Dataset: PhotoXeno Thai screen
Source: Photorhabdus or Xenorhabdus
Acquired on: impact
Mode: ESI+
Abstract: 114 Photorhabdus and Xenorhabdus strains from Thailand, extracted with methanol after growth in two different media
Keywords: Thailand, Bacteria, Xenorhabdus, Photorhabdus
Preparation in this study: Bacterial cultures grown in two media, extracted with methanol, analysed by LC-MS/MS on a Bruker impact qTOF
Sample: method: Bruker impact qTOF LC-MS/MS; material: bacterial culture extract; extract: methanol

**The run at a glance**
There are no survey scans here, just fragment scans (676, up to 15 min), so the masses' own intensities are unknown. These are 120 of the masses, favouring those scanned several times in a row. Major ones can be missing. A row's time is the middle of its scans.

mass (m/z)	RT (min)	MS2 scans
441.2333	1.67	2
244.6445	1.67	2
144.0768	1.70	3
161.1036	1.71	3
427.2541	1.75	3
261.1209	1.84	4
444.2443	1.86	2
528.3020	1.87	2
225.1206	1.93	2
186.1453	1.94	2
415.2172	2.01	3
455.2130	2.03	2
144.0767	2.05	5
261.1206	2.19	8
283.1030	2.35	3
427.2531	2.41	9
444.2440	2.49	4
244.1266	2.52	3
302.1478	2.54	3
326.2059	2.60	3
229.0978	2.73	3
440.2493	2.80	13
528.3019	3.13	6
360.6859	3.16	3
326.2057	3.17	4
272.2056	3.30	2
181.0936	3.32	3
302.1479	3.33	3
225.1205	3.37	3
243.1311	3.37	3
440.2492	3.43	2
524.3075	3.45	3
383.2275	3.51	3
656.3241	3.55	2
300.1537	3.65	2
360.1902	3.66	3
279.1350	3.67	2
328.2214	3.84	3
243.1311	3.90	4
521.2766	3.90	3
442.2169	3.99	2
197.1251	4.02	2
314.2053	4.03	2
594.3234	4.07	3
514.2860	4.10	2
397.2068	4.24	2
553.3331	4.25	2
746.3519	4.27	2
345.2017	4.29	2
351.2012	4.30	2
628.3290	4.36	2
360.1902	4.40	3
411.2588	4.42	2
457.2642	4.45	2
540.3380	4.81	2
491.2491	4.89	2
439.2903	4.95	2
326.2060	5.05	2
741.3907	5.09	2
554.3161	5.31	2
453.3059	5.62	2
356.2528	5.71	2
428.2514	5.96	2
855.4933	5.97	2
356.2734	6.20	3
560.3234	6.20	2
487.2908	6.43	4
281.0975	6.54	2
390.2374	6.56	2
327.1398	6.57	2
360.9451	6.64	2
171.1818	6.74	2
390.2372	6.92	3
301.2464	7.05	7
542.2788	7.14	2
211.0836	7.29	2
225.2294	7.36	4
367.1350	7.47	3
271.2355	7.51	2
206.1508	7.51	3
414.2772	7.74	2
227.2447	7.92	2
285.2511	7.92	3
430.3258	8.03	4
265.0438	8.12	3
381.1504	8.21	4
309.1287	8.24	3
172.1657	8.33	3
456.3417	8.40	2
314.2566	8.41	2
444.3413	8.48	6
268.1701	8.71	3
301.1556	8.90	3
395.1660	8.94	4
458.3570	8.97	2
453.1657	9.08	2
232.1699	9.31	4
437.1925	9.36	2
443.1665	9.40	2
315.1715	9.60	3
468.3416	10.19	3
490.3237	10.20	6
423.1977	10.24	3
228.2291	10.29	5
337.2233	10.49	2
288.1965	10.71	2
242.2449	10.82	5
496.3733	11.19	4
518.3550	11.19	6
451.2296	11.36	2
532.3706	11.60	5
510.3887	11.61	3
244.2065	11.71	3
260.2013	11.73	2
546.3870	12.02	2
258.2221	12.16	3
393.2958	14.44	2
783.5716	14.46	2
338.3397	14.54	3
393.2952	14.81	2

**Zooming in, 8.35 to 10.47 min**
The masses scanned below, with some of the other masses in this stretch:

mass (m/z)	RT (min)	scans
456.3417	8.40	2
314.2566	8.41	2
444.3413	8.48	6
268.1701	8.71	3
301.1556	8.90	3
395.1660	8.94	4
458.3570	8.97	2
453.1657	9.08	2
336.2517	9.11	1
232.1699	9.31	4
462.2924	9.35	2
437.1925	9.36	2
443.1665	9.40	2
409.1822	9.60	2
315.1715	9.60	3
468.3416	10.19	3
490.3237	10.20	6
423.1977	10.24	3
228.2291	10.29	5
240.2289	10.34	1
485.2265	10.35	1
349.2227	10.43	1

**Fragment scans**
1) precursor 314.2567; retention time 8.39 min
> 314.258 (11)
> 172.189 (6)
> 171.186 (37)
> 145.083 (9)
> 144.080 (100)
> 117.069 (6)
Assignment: Fragments with one fitting formula: 171.186 C10H23N2+. Candidate ion formulas, none certain: C20H32N3+ 0.41. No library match.

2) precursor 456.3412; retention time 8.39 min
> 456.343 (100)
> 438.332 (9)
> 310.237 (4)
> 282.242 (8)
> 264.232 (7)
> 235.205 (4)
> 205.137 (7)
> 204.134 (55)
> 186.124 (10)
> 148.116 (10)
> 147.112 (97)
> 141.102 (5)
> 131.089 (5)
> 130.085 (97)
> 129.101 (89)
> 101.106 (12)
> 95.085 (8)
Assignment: Likely formula C24H45N3O5 ([M+H]+, ion C24H46N3O5+). Estimated probability 0.92. Likely class: Carboxylic acids and derivatives.
Assigned peaks: m/z 95.085 C7H11+ | m/z 101.106 C5H13N2+ | m/z 129.101 C6H13N2O+ | m/z 130.085 C6H12NO2+ | m/z 141.102 C7H13N2O+ | m/z 147.112 C6H15N2O2+ | m/z 186.124 C8H16N3O2+ | m/z 204.134 C8H18N3O3+ | m/z 235.205 C16H27O+ | m/z 264.232 C17H30NO+ | m/z 282.242 C17H32NO2+ | m/z 310.237 C18H32NO3+ | m/z 438.332 C24H44N3O4+ loss of H2O | m/z 456.343 C24H46N3O5+ precursor
Candidates for C24H45N3O5 [M+H]+, with the chance of each: CCCCCCC=CCCCCCC(O)CC(=O)NCC(=O)NC(CCCCN)C(=O)O (in silico): 0.17 | none of these: 0.83

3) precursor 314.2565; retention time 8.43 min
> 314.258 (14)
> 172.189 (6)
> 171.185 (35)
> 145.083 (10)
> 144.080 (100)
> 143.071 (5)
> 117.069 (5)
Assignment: Fragments with one fitting formula: 171.185 C10H23N2+. Candidate ion formulas, none certain: C20H32N3+ 0.34. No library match.

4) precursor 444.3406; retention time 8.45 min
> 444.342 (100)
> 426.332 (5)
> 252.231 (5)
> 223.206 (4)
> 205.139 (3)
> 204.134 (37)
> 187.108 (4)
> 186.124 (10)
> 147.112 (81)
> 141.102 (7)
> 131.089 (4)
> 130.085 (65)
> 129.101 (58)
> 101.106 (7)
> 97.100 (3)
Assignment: Likely formula C23H45N3O5 ([M+H]+, ion C23H46N3O5+). Estimated probability 1.00.
Assigned peaks: m/z 97.100 C7H13+ | m/z 101.106 C5H13N2+ | m/z 129.101 C6H13N2O+ | m/z 130.085 C6H12NO2+ | m/z 141.102 C7H13N2O+ | m/z 147.112 C6H15N2O2+ | m/z 187.108 C8H15N2O3+ | m/z 204.134 C8H18N3O3+ | m/z 223.206 C15H27O+ | m/z 252.231 C16H30NO+ | m/z 426.332 C23H44N3O4+ loss of H2O | m/z 444.342 C23H46N3O5+ precursor
Candidates for C23H45N3O5 [M+H]+, with the chance of each: CCCCCCCCCCCCC(O)CC(=O)NCC(=O)NC(CCCCN)C(=O)O (in silico): 0.22 | none of these: 0.78

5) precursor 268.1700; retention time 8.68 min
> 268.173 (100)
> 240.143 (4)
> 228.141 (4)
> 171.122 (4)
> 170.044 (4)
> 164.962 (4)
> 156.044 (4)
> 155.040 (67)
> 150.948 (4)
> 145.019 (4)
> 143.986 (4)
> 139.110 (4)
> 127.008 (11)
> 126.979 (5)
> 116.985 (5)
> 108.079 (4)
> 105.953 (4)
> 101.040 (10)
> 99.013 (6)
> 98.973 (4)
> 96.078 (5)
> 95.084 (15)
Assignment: Candidate ion formulas, none certain: C15H26NOS+ 0.27. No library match.

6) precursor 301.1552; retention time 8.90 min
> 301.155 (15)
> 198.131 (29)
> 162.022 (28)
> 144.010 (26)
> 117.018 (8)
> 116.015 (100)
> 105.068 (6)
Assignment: Candidate ion formulas, none certain: C14H25N2O3S+ 0.18. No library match.

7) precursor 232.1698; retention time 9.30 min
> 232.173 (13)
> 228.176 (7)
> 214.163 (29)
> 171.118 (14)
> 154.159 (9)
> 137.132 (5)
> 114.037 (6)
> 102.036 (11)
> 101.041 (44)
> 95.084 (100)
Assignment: Candidate ion formulas, none certain: C12H26NOS+ 0.65. Top candidate: [M+H]+ of C12H25NOS. Under C12H26NOS+: assigned ions: 214.163 C12H24NS+, 171.118 C10H19S+, 154.159 C10H20N+, 137.132 C10H17+, 114.037 C5H8NS+, 102.036 C4H8NS+, 101.041 C5H9S+, 95.084 C7H11+. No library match.

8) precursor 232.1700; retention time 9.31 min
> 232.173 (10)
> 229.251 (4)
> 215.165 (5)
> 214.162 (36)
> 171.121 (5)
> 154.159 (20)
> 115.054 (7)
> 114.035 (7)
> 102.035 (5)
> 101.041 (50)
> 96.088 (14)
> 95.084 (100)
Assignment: Candidate ion formulas, none certain: C12H26NOS+ 0.57. Top candidate: [M+H]+ of C12H25NOS. Under C12H26NOS+: fragment formulas: 214.162 C12H24NS+, 171.121 C10H19S+, 154.159 C10H20N+, 114.035 C5H8NS+, 101.041 C5H9S+, 95.084 C7H11+. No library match.

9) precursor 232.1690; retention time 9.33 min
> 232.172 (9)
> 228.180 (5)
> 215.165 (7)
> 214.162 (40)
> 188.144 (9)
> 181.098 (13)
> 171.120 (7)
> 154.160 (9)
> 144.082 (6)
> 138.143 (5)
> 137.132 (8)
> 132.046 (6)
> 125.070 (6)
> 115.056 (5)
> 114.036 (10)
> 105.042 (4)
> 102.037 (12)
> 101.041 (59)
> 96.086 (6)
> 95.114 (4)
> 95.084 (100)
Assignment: Candidate ion formulas, none certain: C12H26NOS+ 0.55. Top candidate: [M+H]+ of C12H25NOS. Under C12H26NOS+: assigned ions: 214.162 C12H24NS+, 188.144 C10H22NS+, 171.120 C10H19S+, 144.082 C7H14NS+, 137.132 C10H17+, 132.046 C5H10NOS+, 115.056 C6H11S+, 114.036 C5H8NS+, 102.037 C4H8NS+, 101.041 C5H9S+, 95.084 C7H11+. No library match.

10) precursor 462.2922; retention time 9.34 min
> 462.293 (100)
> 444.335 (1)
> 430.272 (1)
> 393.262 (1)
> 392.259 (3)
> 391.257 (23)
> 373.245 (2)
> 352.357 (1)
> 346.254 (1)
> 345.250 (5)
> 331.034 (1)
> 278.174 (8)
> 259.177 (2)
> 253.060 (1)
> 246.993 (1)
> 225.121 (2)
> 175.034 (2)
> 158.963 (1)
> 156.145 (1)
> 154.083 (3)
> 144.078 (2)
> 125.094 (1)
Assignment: Tentative composition C23H41N3NaO5+. This ion alone may not settle the call. Estimated probability 0.71.

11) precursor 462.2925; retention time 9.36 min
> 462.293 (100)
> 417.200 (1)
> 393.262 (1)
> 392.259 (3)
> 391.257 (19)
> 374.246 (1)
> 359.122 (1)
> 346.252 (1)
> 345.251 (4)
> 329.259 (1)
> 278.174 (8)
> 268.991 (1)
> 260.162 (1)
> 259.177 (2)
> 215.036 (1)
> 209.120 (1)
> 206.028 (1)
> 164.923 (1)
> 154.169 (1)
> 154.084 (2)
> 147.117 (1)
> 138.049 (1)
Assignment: Tentative composition C23H41N3NaO5+. This ion alone may not settle the call. Estimated probability 0.57.
Assigned peaks: m/z 147.117 C11H15+ | m/z 278.174 C16H24NO3+ | m/z 329.259 C21H33N2O+ | m/z 374.246 C21H32N3O3+ | m/z 462.293 C23H41N3NaO5+ precursor

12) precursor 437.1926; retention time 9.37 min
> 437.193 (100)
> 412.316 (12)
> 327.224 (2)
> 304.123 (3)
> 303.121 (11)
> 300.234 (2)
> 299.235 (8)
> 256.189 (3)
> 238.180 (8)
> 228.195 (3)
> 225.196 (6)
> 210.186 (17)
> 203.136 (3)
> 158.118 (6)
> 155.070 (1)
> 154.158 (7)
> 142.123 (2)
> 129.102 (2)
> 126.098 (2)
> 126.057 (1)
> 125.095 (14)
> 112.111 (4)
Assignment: Fragments with one fitting formula: 154.158 C10H20N+, 112.111 C7H14N+. Formula: undetermined. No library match.

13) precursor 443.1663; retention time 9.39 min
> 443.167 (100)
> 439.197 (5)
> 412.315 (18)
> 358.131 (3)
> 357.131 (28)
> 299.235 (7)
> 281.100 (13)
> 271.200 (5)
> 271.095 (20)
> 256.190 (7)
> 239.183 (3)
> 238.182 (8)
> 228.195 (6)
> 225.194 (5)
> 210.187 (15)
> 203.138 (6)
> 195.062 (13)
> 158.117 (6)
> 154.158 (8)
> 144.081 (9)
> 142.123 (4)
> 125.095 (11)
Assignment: Fragments with one fitting formula: 154.158 C10H20N+. Formula: undetermined. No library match.

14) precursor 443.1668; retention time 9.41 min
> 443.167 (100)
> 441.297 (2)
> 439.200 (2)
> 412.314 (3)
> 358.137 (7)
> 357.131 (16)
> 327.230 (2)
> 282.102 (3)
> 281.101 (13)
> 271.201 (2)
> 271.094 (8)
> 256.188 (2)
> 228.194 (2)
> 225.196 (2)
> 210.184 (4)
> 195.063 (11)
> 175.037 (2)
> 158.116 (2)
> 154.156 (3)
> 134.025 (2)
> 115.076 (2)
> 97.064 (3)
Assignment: Fragments with one fitting formula: 115.076 C6H11O2+. Formula: undetermined. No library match.

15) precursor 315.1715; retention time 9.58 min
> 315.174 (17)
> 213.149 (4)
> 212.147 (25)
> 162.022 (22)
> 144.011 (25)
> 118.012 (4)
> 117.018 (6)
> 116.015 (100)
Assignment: Candidate ion formulas, none certain: C15H27N2O3S+ 0.69. Top candidate: [M+H]+ of C15H26N2O3S. Under C15H27N2O3S+: assigned ions: 212.147 C12H22NS+, 162.022 C5H8NO3S+, 144.011 C5H6NO2S+, 116.015 C4H6NOS+. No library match.

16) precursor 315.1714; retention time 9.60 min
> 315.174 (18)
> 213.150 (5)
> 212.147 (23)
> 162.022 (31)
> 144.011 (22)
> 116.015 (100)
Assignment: Candidate ion formulas, none certain: C15H27N2O3S+ 0.63. Top candidate: [M+H]+ of C15H26N2O3S. Under C15H27N2O3S+: fragments: 212.147 C12H22NS+, 162.022 C5H8NO3S+, 144.011 C5H6NO2S+, 116.015 C4H6NOS+. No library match.

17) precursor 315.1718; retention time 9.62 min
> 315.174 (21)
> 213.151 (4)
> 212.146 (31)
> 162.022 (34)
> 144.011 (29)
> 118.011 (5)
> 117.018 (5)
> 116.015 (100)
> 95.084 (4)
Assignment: Candidate ion formulas, none certain: C15H27N2O3S+ 0.73. Top candidate: [M+H]+ of C15H26N2O3S. Under C15H27N2O3S+: assigned product ions: 212.146 C12H22NS+, 162.022 C5H8NO3S+, 144.011 C5H6NO2S+, 116.015 C4H6NOS+, 95.084 C7H11+. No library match.

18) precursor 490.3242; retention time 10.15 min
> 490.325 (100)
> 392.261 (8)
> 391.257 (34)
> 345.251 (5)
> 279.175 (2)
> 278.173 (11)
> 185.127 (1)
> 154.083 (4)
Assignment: Likely formula C25H45N3O5 ([M+Na]+, ion C25H45N3NaO5+). Estimated probability 0.78.

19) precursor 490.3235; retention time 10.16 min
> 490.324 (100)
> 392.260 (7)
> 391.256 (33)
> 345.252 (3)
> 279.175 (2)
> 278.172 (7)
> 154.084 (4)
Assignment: Likely formula C25H45N3O5 ([M+Na]+, ion C25H45N3NaO5+). Estimated probability 0.79.

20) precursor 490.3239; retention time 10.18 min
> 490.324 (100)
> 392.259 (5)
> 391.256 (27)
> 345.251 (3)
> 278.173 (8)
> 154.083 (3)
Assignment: Likely formula C25H45N3O5 ([M+Na]+, ion C25H45N3NaO5+). Estimated probability 0.79.

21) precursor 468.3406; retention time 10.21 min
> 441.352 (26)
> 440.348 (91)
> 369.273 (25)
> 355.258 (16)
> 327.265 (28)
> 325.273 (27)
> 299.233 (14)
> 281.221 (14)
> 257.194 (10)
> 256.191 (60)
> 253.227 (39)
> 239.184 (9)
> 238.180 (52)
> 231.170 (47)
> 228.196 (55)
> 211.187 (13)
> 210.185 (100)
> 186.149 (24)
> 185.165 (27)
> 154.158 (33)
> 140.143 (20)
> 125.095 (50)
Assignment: Appears at about the same time as scan 18, and the two masses fit one molecule, C25H45N3O5, as [M+Na]+ there and [M+H]+ here. Putatively Xefoampeptide D (C25H45N3O5, [M+H]+): C1(=O)NC(CC(C)C)C(=O)NC(C(C)(C)C)C(=O)OC(CCCC)CC(=O)NC1CC(C)C No standard was run, so an isomer is possible. Belongs to Organic acids and derivatives / Peptidomimetics.
Assigned peaks: m/z 125.095 C8H13O+ | m/z 140.143 C9H18N+ | m/z 154.158 C10H20N+ | m/z 185.165 C10H21N2O+ | m/z 186.149 C10H20NO2+ | m/z 210.185 C13H24NO+ | m/z 228.196 C13H26NO2+ | m/z 238.180 C14H24NO2+ | m/z 253.227 C15H29N2O+ | m/z 256.191 C14H26NO3+ | m/z 281.221 C16H29N2O2+ | m/z 299.233 C16H31N2O3+ | m/z 325.273 C20H37O3+ | m/z 369.273 C20H37N2O4+ loss of C5H9NO | m/z 440.348 C24H46N3O4+ loss of CO

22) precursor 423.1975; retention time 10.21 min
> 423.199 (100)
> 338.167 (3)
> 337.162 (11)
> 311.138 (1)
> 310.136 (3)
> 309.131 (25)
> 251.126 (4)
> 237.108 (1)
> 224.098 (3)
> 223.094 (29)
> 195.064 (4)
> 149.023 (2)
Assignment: Composition C20H32NaO8+; not identified further. Estimated probability 0.95. Likely class: Carboxylic acids and derivatives.
Assigned peaks: m/z 149.023 C8H5O3+ | m/z 195.064 C10H11O4+ | m/z 237.108 C11H18NaO4+ | m/z 423.199 C20H32NaO8+ precursor

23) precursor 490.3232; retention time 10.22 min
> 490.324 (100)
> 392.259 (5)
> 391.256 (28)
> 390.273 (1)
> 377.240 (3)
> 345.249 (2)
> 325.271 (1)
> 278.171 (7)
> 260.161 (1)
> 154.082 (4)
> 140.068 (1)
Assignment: Comes out with scan 21, and the two masses fit one molecule, C25H45N3O5, as [M+H]+ there and [M+Na]+ here. The ion is then C25H45N3NaO5+.
Assigned peaks: m/z 140.068 C5H11NNaO2+ | m/z 490.324 C25H45N3NaO5+ precursor

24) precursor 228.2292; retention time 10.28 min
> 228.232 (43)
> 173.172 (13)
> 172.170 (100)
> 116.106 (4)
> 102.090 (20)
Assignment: Tentatively N-butyldecanamide, CCCCCCCCCC(=O)NCCCC or a related isomer (C14H29NO, [M+H]+). Estimated probability 0.50. Likely class: Fatty Acyls.
Assigned peaks: m/z 102.090 C5H12NO+ | m/z 116.106 C6H14NO+ | m/z 172.170 C10H22NO+ loss of C4H8 | m/z 228.232 C14H30NO+ precursor
Candidates for C14H29NO [M+H]+, with the chance of each: N-butyldecanamide, CCCCCCCCCC(=O)NCCCC: 0.23 | none of these: 0.77

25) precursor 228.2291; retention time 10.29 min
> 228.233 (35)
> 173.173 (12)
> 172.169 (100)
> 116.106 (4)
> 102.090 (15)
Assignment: Tentatively N-butyldecanamide, CCCCCCCCCC(=O)NCCCC or a related isomer (C14H29NO, [M+H]+). Estimated probability 0.50. Likely class: Fatty Acyls.
Assigned peaks: m/z 102.090 C5H12NO+ | m/z 116.106 C6H14NO+ | m/z 172.169 C10H22NO+ loss of C4H8 | m/z 228.233 C14H30NO+ precursor
Candidates for C14H29NO [M+H]+, with the chance of each: N-butyldecanamide, CCCCCCCCCC(=O)NCCCC: 0.23 | none of these: 0.77

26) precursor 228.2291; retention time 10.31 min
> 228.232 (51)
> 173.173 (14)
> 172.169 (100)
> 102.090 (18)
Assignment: Tentatively N-butyldecanamide, CCCCCCCCCC(=O)NCCCC or a related isomer (C14H29NO, [M+H]+). Estimated probability 0.50. Likely class: Fatty Acyls.
Assigned peaks: m/z 102.090 C5H12NO+ | m/z 172.169 C10H22NO+ loss of C4H8 | m/z 228.232 C14H30NO+ precursor
Candidates for C14H29NO [M+H]+, with the chance of each: N-butyldecanamide, CCCCCCCCCC(=O)NCCCC: 0.23 | none of these: 0.77

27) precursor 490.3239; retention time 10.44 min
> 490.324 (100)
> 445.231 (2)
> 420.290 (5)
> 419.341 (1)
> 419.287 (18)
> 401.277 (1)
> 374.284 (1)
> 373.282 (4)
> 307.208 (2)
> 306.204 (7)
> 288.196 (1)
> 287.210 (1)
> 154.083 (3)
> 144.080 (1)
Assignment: This mass peaks at the same time as that of scan 21, and together they fit one molecule, C25H45N3O5, as [M+H]+ there and [M+Na]+ here. So this ion is probably C25H45N3NaO5+.
Assigned peaks: m/z 144.080 C10H10N+ | m/z 288.196 C18H26NO2+ | m/z 490.324 C25H45N3NaO5+ precursor

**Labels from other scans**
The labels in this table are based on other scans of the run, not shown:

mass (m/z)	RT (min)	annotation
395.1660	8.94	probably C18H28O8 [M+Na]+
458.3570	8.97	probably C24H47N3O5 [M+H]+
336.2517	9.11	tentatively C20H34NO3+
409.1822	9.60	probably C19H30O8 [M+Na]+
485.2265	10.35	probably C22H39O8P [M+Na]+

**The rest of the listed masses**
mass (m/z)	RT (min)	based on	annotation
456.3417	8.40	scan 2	probably C24H45N3O5 [M+H]+
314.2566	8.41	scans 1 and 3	unlabelled
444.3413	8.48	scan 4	probably C23H45N3O5 [M+H]+
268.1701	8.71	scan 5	unlabelled
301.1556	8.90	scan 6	unlabelled
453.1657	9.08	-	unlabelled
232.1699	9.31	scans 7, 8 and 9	unlabelled
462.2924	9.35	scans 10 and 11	tentatively C23H41N3NaO5+
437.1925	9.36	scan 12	unlabelled
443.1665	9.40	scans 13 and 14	unlabelled
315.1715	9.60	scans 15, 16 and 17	unlabelled
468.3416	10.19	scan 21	putatively Xefoampeptide D or an isomer, C25H45N3O5 [M+H]+
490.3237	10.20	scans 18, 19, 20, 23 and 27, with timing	probably [M+Na]+ of the molecule that gives 468.3416 (putatively Xefoampeptide D or an isomer)
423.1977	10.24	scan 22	C20H32NaO8+
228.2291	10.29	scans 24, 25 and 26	tentatively N-butyldecanamide or an isomer, C14H29NO [M+H]+
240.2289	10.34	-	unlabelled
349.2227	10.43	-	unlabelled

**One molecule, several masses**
- At 10.19 min, 2 masses probably come from one molecule, putatively Xefoampeptide D or an isomer (C25H45N3O5): 468.3416 [M+H]+ and 490.3237 [M+Na]+.